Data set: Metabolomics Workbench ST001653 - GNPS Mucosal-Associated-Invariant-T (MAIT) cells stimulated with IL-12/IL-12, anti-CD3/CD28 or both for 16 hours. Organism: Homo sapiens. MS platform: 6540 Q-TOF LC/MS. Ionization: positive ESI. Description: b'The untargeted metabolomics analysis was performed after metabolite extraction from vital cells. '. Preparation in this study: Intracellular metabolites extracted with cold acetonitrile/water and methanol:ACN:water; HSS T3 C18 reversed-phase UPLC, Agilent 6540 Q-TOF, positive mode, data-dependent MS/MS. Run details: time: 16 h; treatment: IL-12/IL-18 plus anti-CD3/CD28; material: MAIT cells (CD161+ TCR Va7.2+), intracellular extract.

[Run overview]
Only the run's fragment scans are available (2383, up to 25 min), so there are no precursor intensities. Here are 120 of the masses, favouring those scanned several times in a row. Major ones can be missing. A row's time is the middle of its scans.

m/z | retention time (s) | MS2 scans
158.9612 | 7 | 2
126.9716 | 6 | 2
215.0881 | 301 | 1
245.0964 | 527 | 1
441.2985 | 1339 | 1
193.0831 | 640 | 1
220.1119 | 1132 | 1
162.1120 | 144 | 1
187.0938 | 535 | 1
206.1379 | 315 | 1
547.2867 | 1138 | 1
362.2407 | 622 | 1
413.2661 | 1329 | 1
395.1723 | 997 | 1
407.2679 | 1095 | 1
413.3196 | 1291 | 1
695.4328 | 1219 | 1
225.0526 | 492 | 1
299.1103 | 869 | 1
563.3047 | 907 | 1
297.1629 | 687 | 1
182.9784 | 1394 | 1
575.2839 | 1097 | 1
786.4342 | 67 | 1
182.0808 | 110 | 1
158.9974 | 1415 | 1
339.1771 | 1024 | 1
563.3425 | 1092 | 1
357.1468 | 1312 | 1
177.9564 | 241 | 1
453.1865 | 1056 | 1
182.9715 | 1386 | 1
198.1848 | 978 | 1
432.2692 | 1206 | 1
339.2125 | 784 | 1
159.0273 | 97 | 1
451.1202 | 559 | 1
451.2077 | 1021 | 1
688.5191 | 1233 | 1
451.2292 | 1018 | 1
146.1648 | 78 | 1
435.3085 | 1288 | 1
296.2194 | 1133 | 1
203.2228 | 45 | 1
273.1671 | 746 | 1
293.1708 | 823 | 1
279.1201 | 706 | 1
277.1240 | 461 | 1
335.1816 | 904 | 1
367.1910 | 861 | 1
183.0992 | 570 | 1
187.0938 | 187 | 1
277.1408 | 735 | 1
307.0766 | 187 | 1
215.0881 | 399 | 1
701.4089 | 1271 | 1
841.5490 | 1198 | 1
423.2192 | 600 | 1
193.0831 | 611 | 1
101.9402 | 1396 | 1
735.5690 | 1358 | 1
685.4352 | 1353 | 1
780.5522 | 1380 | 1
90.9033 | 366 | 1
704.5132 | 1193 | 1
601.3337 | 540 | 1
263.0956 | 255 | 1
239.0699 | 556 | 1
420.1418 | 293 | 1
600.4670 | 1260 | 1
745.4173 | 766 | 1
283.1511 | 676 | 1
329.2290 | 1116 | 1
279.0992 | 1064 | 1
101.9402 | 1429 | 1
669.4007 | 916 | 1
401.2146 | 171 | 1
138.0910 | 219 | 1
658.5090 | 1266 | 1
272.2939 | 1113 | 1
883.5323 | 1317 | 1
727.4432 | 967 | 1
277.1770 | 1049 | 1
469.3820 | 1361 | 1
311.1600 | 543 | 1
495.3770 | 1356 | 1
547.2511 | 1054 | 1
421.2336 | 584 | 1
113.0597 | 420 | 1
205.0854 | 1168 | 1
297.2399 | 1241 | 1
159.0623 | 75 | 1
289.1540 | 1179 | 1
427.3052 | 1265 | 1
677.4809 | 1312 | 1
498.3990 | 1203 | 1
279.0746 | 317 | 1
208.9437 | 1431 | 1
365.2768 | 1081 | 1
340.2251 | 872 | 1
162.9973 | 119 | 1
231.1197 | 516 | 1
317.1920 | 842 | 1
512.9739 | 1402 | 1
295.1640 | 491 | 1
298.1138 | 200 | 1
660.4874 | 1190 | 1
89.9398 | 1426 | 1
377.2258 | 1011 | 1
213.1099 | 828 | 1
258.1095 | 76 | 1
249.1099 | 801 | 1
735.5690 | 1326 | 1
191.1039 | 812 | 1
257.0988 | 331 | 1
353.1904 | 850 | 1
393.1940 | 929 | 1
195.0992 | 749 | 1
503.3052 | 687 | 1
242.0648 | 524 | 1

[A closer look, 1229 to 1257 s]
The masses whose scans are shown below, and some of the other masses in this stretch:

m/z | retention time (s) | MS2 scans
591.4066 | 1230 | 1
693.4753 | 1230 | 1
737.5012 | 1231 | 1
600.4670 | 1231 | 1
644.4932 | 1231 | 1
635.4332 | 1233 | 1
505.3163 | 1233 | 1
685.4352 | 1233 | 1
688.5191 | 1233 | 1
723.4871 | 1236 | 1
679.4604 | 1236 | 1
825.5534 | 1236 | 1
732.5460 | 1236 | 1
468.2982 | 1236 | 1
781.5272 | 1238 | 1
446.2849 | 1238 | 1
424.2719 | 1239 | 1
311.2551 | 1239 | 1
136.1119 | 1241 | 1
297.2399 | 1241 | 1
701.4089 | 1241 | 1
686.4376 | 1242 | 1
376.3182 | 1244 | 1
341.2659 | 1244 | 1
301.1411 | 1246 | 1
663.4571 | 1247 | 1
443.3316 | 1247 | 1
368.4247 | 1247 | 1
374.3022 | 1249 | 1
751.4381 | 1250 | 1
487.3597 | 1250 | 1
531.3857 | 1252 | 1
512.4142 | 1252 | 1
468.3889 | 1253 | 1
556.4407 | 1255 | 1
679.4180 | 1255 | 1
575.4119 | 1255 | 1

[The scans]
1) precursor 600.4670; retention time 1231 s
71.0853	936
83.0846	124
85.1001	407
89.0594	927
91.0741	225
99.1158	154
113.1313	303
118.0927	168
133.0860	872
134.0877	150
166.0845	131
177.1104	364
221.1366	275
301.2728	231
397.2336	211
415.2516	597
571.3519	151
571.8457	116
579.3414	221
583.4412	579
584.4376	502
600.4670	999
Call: Composition C30H66NO10+; not identified further. Estimated probability 1.00. Likely class: Organooxygen compounds.
Fragment ions:
- 71.0853 C5H11+
- 83.0846 C6H11+
- 85.1001 C6H13+
- 89.0594 C4H9O2+
- 99.1158 C7H15+
- 113.1313 C8H17+
- 133.0860 C6H13O3+
- 301.2728 C18H37O3+
- 415.2516 C18H39O10+
- 583.4412 C30H63O10+
- 584.4376 C29H62NO10+
- 600.4670 C30H66NO10+ (precursor)

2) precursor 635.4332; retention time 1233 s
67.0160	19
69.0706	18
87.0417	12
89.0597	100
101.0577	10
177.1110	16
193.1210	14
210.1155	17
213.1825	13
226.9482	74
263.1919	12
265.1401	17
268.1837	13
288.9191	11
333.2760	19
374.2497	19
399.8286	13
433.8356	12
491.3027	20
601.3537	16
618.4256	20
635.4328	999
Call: Best ion formula, uncertain: C31H64NaO11+. This ion alone may not settle the call.

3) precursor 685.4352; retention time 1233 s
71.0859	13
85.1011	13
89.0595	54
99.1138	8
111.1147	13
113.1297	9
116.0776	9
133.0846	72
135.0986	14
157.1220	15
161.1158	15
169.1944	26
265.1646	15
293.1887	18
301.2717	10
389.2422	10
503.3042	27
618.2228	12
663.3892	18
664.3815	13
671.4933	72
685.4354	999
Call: Composition C42H63NaO4P+; not identified further. This ion alone may not settle the call.

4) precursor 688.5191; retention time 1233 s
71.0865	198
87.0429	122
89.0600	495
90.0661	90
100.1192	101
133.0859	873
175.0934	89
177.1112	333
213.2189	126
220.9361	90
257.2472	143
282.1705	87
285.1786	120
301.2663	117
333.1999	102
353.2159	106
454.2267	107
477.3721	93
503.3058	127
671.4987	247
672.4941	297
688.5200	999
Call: Likely formula C34H70O12 ([M+NH4]+, ion C34H74NO12+). Estimated probability 0.74. Likely class: Organooxygen compounds.
Ranked candidates for C34H70O12 [M+NH4]+:
- CCCCCCCCCCCCOCCOCCOCCOCCOCCOCCOCCOCCOCCOCCOCCO, p=0.22
- none of these, p=0.78
Fragment ions:
- 87.0429 C4H7O2+
- 89.0600 C4H9O2+
- 133.0859 C6H13O3+
- 177.1112 C8H17O4+
- 257.2472 C16H33O2+
- 282.1705 C15H24NO4+
- 353.2159 C16H33O8+
- 503.3058 C22H47O12+
- 688.5200 C34H74NO12+ (precursor)

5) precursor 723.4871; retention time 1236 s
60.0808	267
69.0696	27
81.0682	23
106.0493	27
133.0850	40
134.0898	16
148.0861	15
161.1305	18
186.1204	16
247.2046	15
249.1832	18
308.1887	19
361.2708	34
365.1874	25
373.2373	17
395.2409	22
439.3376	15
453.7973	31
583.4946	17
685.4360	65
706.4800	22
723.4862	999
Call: Fragments with one fitting formula: 148.0861 C8H10N3+, 106.0493 C3H8NO3+, 69.0696 C5H9+, 60.0808 C3H10N+.

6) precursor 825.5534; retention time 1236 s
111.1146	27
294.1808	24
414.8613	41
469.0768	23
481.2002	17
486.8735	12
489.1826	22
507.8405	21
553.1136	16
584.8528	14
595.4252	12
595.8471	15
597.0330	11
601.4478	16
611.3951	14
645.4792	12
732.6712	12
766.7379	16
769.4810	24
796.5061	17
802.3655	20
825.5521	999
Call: Best ion formula, uncertain: C40H82NaO15+. This ion alone may not settle the call.

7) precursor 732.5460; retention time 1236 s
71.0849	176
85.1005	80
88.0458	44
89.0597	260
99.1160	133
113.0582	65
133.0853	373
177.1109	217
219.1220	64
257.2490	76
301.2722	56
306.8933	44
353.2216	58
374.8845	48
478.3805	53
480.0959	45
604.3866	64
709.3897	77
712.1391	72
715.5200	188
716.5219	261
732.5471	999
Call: Likely formula C36H74O13 ([M+NH4]+, ion C36H78NO13+). Estimated probability 0.84. Likely class: Organooxygen compounds.
Ranked candidates for C36H74O13 [M+NH4]+:
- CCCCCCCCCCCCOCCOCCOCCOCCOCCOCCOCCOCCOCCOCCOCCOCCO, p=0.49
- CCCCCCCOCCOCCOCCOCCOCCOCCOCCOCCOCCOCCOCCOCCOCCCCC, p=0.05
- CCCCCCOCCOCCOCCOCCOCCOCCOCCOCCOCCOCCOCCOCCOCCCCCC, p=0.03
- CCCCCCCCOCCOCCOCCOCCOCCOCCOCCOCCOCCOCCOCCOCCOCCCC, p=0.03
- none of these, p=0.40
Fragment ions:
- 71.0849 C5H11+
- 85.1005 C6H13+
- 89.0597 C4H9O2+
- 99.1160 C7H15+
- 133.0853 C6H13O3+
- 177.1109 C8H17O4+
- 219.1220 C10H19O5+
- 301.2722 C18H37O3+
- 604.3866 C27H58NO13+
- 715.5200 C36H75O13+
- 732.5471 C36H78NO13+ (precursor)

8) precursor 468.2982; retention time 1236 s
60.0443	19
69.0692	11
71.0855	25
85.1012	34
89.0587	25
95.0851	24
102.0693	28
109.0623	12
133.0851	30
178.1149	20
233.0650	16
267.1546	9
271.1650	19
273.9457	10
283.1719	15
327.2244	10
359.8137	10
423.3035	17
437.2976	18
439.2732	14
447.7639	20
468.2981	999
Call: Fragments with one fitting formula: 95.0851 C7H11+, 89.0587 C4H9O2+, 85.1012 C6H13+, 71.0855 C5H11+, 69.0692 C5H9+, 60.0443 C2H6NO+.

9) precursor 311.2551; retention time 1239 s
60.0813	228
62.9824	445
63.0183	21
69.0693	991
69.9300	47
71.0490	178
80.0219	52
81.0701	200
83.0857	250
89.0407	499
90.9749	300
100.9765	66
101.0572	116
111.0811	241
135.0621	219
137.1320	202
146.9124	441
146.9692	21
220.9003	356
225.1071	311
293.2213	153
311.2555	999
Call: Fragments with one fitting formula: 111.0811 C7H11O+, 83.0857 C6H11+, 81.0701 C6H9+, 69.0693 C5H9+, 60.0813 C3H10N+.

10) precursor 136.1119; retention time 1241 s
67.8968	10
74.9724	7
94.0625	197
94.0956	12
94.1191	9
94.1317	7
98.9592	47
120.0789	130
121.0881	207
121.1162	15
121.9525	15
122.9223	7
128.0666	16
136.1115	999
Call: Composition C9H14N+; not identified further.

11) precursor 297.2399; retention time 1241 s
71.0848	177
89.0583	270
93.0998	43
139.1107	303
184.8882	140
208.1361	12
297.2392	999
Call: Tentatively 2-(2-dodecoxyethoxy)ethanol, CCCCCCCCCCCCOCCOCCO or a related isomer (C16H34O3, [M+Na]+). Estimated probability 0.62.
Fragment ions:
- 71.0848 C5H11+
- 139.1107 C9H15O+
- 297.2392 C16H34NaO3+ (precursor)

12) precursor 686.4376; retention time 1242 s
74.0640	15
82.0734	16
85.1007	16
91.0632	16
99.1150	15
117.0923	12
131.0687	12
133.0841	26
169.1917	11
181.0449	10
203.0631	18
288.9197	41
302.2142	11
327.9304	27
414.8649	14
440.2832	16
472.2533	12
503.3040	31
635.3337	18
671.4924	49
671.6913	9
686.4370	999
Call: Fragments with one fitting formula: 85.1007 C6H13+.

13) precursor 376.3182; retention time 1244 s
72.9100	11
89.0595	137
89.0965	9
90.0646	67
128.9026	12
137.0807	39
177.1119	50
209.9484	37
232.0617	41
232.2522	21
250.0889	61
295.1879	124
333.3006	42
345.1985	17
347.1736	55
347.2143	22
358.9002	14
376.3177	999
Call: Fragments with one fitting formula: 89.0965 C5H13O+, 89.0595 C4H9O2+.

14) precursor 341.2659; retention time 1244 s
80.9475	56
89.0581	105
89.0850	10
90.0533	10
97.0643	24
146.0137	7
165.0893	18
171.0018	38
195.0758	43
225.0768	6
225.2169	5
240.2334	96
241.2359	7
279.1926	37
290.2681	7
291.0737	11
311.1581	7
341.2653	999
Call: Best ion formula, uncertain: C18H38NaO4+. This ion alone may not settle the call.

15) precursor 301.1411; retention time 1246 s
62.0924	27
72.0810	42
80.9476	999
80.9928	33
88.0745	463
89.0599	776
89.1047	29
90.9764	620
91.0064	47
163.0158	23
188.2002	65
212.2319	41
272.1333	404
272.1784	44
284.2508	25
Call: Best ion formula, uncertain: C16H22NaO4+. A better scan would help confirm this. Much of the strong signal is not assigned to this ion.

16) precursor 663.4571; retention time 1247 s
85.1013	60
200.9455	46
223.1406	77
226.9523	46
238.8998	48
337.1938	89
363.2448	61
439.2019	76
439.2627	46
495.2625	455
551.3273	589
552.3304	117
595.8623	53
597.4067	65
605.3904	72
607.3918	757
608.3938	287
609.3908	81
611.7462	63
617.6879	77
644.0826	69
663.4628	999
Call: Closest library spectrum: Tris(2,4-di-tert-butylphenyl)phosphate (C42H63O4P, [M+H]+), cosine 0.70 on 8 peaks; too weak to name it. Precursor loses C4H8 to 607.3918. Fragments with one fitting formula: 85.1013 C6H13+.

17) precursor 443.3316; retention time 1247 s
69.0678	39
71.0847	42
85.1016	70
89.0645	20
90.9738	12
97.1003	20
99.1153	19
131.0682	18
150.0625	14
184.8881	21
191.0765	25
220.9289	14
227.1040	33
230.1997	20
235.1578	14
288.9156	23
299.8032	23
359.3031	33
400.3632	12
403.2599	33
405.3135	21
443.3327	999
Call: Fragments with one fitting formula: 97.1003 C7H13+, 85.1016 C6H13+, 71.0847 C5H11+.

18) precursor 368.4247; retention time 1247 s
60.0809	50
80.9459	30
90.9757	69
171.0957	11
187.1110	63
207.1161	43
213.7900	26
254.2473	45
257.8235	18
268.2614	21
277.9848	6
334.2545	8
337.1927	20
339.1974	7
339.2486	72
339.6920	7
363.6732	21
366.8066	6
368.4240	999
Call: Best ion formula, uncertain: C25H54N+. A better scan would help confirm this.

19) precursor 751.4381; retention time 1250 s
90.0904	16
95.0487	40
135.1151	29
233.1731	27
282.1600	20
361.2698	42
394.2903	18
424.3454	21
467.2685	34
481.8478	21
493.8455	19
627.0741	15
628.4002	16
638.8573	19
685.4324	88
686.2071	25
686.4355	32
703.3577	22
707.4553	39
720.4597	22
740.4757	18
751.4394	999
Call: Best ion formula, uncertain: C42H64NaO10+.

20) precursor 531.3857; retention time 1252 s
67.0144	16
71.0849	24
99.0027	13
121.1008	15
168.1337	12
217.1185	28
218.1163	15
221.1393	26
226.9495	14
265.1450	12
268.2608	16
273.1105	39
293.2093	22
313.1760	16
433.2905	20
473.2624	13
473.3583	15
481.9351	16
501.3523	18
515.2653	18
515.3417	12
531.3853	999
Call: Best ion formula, uncertain: C27H56NaO8+. A better scan would help confirm this.

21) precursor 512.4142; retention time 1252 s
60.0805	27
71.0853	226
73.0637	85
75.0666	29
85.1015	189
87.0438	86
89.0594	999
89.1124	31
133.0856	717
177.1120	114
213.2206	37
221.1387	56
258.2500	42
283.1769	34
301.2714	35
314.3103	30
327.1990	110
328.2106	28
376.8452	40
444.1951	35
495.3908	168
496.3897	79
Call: Tentatively Dodecylheptaglycol, CCCCCCCCCCCCOCCOCCOCCOCCOCCOCCOCCO or a related isomer (C26H54O8, [M+NH4]+). Estimated probability 0.67. Likely class: Organooxygen compounds.
Fragment ions:
- 71.0853 C5H11+
- 73.0637 C4H9O+
- 85.1015 C6H13+
- 87.0438 C4H7O2+
- 89.0594 C4H9O2+
- 133.0856 C6H13O3+
- 177.1120 C8H17O4+
- 221.1387 C10H21O5+
- 327.1990 C14H31O8+
- 495.3908 C26H55O8+

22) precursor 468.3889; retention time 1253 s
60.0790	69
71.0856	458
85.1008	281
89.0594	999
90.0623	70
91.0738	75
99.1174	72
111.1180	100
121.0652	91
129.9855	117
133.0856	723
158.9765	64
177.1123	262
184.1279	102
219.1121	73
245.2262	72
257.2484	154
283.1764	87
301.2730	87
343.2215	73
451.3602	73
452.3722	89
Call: Tentatively Hexaethylene glycol monododecyl ether, CCCCCCCCCCCCOCCOCCOCCOCCOCCOCCO or a related isomer (C24H50O7, [M+NH4]+). Estimated probability 0.52. Likely class: Organooxygen compounds.
Fragment ions:
- 71.0856 C5H11+
- 85.1008 C6H13+
- 99.1174 C7H15+
- 121.0652 C8H9O+
- 245.2262 C18H29+
- 257.2484 C16H33O2+
- 451.3602 C24H51O7+

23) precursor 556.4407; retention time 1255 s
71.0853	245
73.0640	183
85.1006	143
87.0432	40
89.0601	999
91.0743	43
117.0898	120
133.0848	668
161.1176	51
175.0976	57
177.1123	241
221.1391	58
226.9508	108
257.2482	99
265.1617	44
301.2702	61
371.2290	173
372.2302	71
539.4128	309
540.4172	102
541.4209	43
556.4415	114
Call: Tentatively Octaethylene glycol monododecyl ether, CCCCCCCCCCCCOCCOCCOCCOCCOCCOCCOCCOCCO or a related isomer (C28H58O9, [M+NH4]+). Estimated probability 0.55. Likely class: Organooxygen compounds.
Fragment ions:
- 71.0853 C5H11+
- 73.0640 C4H9O+
- 85.1006 C6H13+
- 89.0601 C4H9O2+
- 91.0743 C4H11O2+
- 117.0898 C6H13O2+
- 133.0848 C6H13O3+
- 161.1176 C8H17O3+
- 177.1123 C8H17O4+
- 221.1391 C10H21O5+
- 257.2482 C16H33O2+
- 371.2290 C16H35O9+
- 539.4128 C28H59O9+
- 556.4415 C28H62NO9+ (precursor)

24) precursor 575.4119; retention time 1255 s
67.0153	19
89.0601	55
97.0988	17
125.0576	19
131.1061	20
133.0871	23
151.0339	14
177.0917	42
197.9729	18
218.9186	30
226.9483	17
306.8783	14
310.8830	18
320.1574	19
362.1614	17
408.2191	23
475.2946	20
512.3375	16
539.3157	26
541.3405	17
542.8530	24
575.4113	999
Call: Best ion formula, uncertain: C29H60NaO9+. This ion alone may not settle the call.

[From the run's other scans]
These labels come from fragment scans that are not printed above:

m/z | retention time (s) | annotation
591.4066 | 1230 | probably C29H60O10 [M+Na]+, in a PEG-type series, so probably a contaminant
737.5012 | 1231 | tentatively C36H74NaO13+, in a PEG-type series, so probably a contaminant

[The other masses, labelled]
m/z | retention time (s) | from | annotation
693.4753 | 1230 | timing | probably [M+Na]+ of the molecule that gives 688.5191 (C34H70O12), in a PEG-type series, so probably a contaminant
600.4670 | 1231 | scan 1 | C30H66NO10+, in a PEG-type series, so probably a contaminant
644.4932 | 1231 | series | probably an ethoxylated polymer, in a series 44.026 Da apart in neutral mass
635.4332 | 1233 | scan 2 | tentatively C31H64NaO11+, in a PEG-type series, so probably a contaminant
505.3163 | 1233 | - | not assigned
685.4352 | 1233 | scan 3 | probably C42H63NaO4P+
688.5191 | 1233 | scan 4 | probably C34H70O12 [M+NH4]+, in a PEG-type series, so probably a contaminant
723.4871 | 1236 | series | probably an ethoxylated polymer, in a series 44.026 Da apart in neutral mass
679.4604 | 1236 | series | probably an ethoxylated polymer, in a series 44.026 Da apart in neutral mass
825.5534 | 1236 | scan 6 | tentatively C40H82NaO15+, in a PEG-type series, so probably a contaminant
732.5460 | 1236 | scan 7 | probably C36H74O13 [M+NH4]+, in a PEG-type series, so probably a contaminant
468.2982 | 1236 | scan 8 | not assigned
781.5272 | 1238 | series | probably an ethoxylated polymer, in a series 44.026 Da apart in neutral mass
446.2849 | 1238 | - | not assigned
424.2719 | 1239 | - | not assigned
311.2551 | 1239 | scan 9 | not assigned
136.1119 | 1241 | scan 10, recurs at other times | probably C9H14N+ (perhaps background, or a peak's tail)
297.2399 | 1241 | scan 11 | tentatively 2-(2-dodecoxyethoxy)ethanol or an isomer, C16H34O3 [M+Na]+, usually a lab contaminant
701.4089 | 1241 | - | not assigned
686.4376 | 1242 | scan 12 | not assigned
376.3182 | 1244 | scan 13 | not assigned
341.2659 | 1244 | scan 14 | tentatively C18H38NaO4+
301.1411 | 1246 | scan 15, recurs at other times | tentatively C16H22NaO4+ (the spectrum may be mixed) (perhaps background, or a peak's tail)
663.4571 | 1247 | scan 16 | not assigned
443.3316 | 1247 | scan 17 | not assigned
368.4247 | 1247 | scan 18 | tentatively C25H54N+
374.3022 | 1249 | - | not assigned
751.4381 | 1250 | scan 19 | tentatively C42H64NaO10+
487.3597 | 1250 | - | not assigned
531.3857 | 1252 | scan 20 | tentatively C27H56NaO8+
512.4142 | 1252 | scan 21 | tentatively Dodecylheptaglycol or an isomer, C26H54O8 [M+NH4]+, usually a lab contaminant
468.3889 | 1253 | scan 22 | tentatively Hexaethylene glycol monododecyl ether or an isomer, C24H50O7 [M+NH4]+, usually a lab contaminant
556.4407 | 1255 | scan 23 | tentatively Octaethylene glycol monododecyl ether or an isomer, C28H58O9 [M+NH4]+, usually a lab contaminant
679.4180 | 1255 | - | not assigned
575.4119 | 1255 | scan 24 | tentatively C29H60NaO9+

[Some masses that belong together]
- At 1233 s, 2 masses probably come from one molecule, C34H70O12, in a PEG-type series, so probably a contaminant: 688.5191 [M+NH4]+ and 693.4753 [M+Na]+.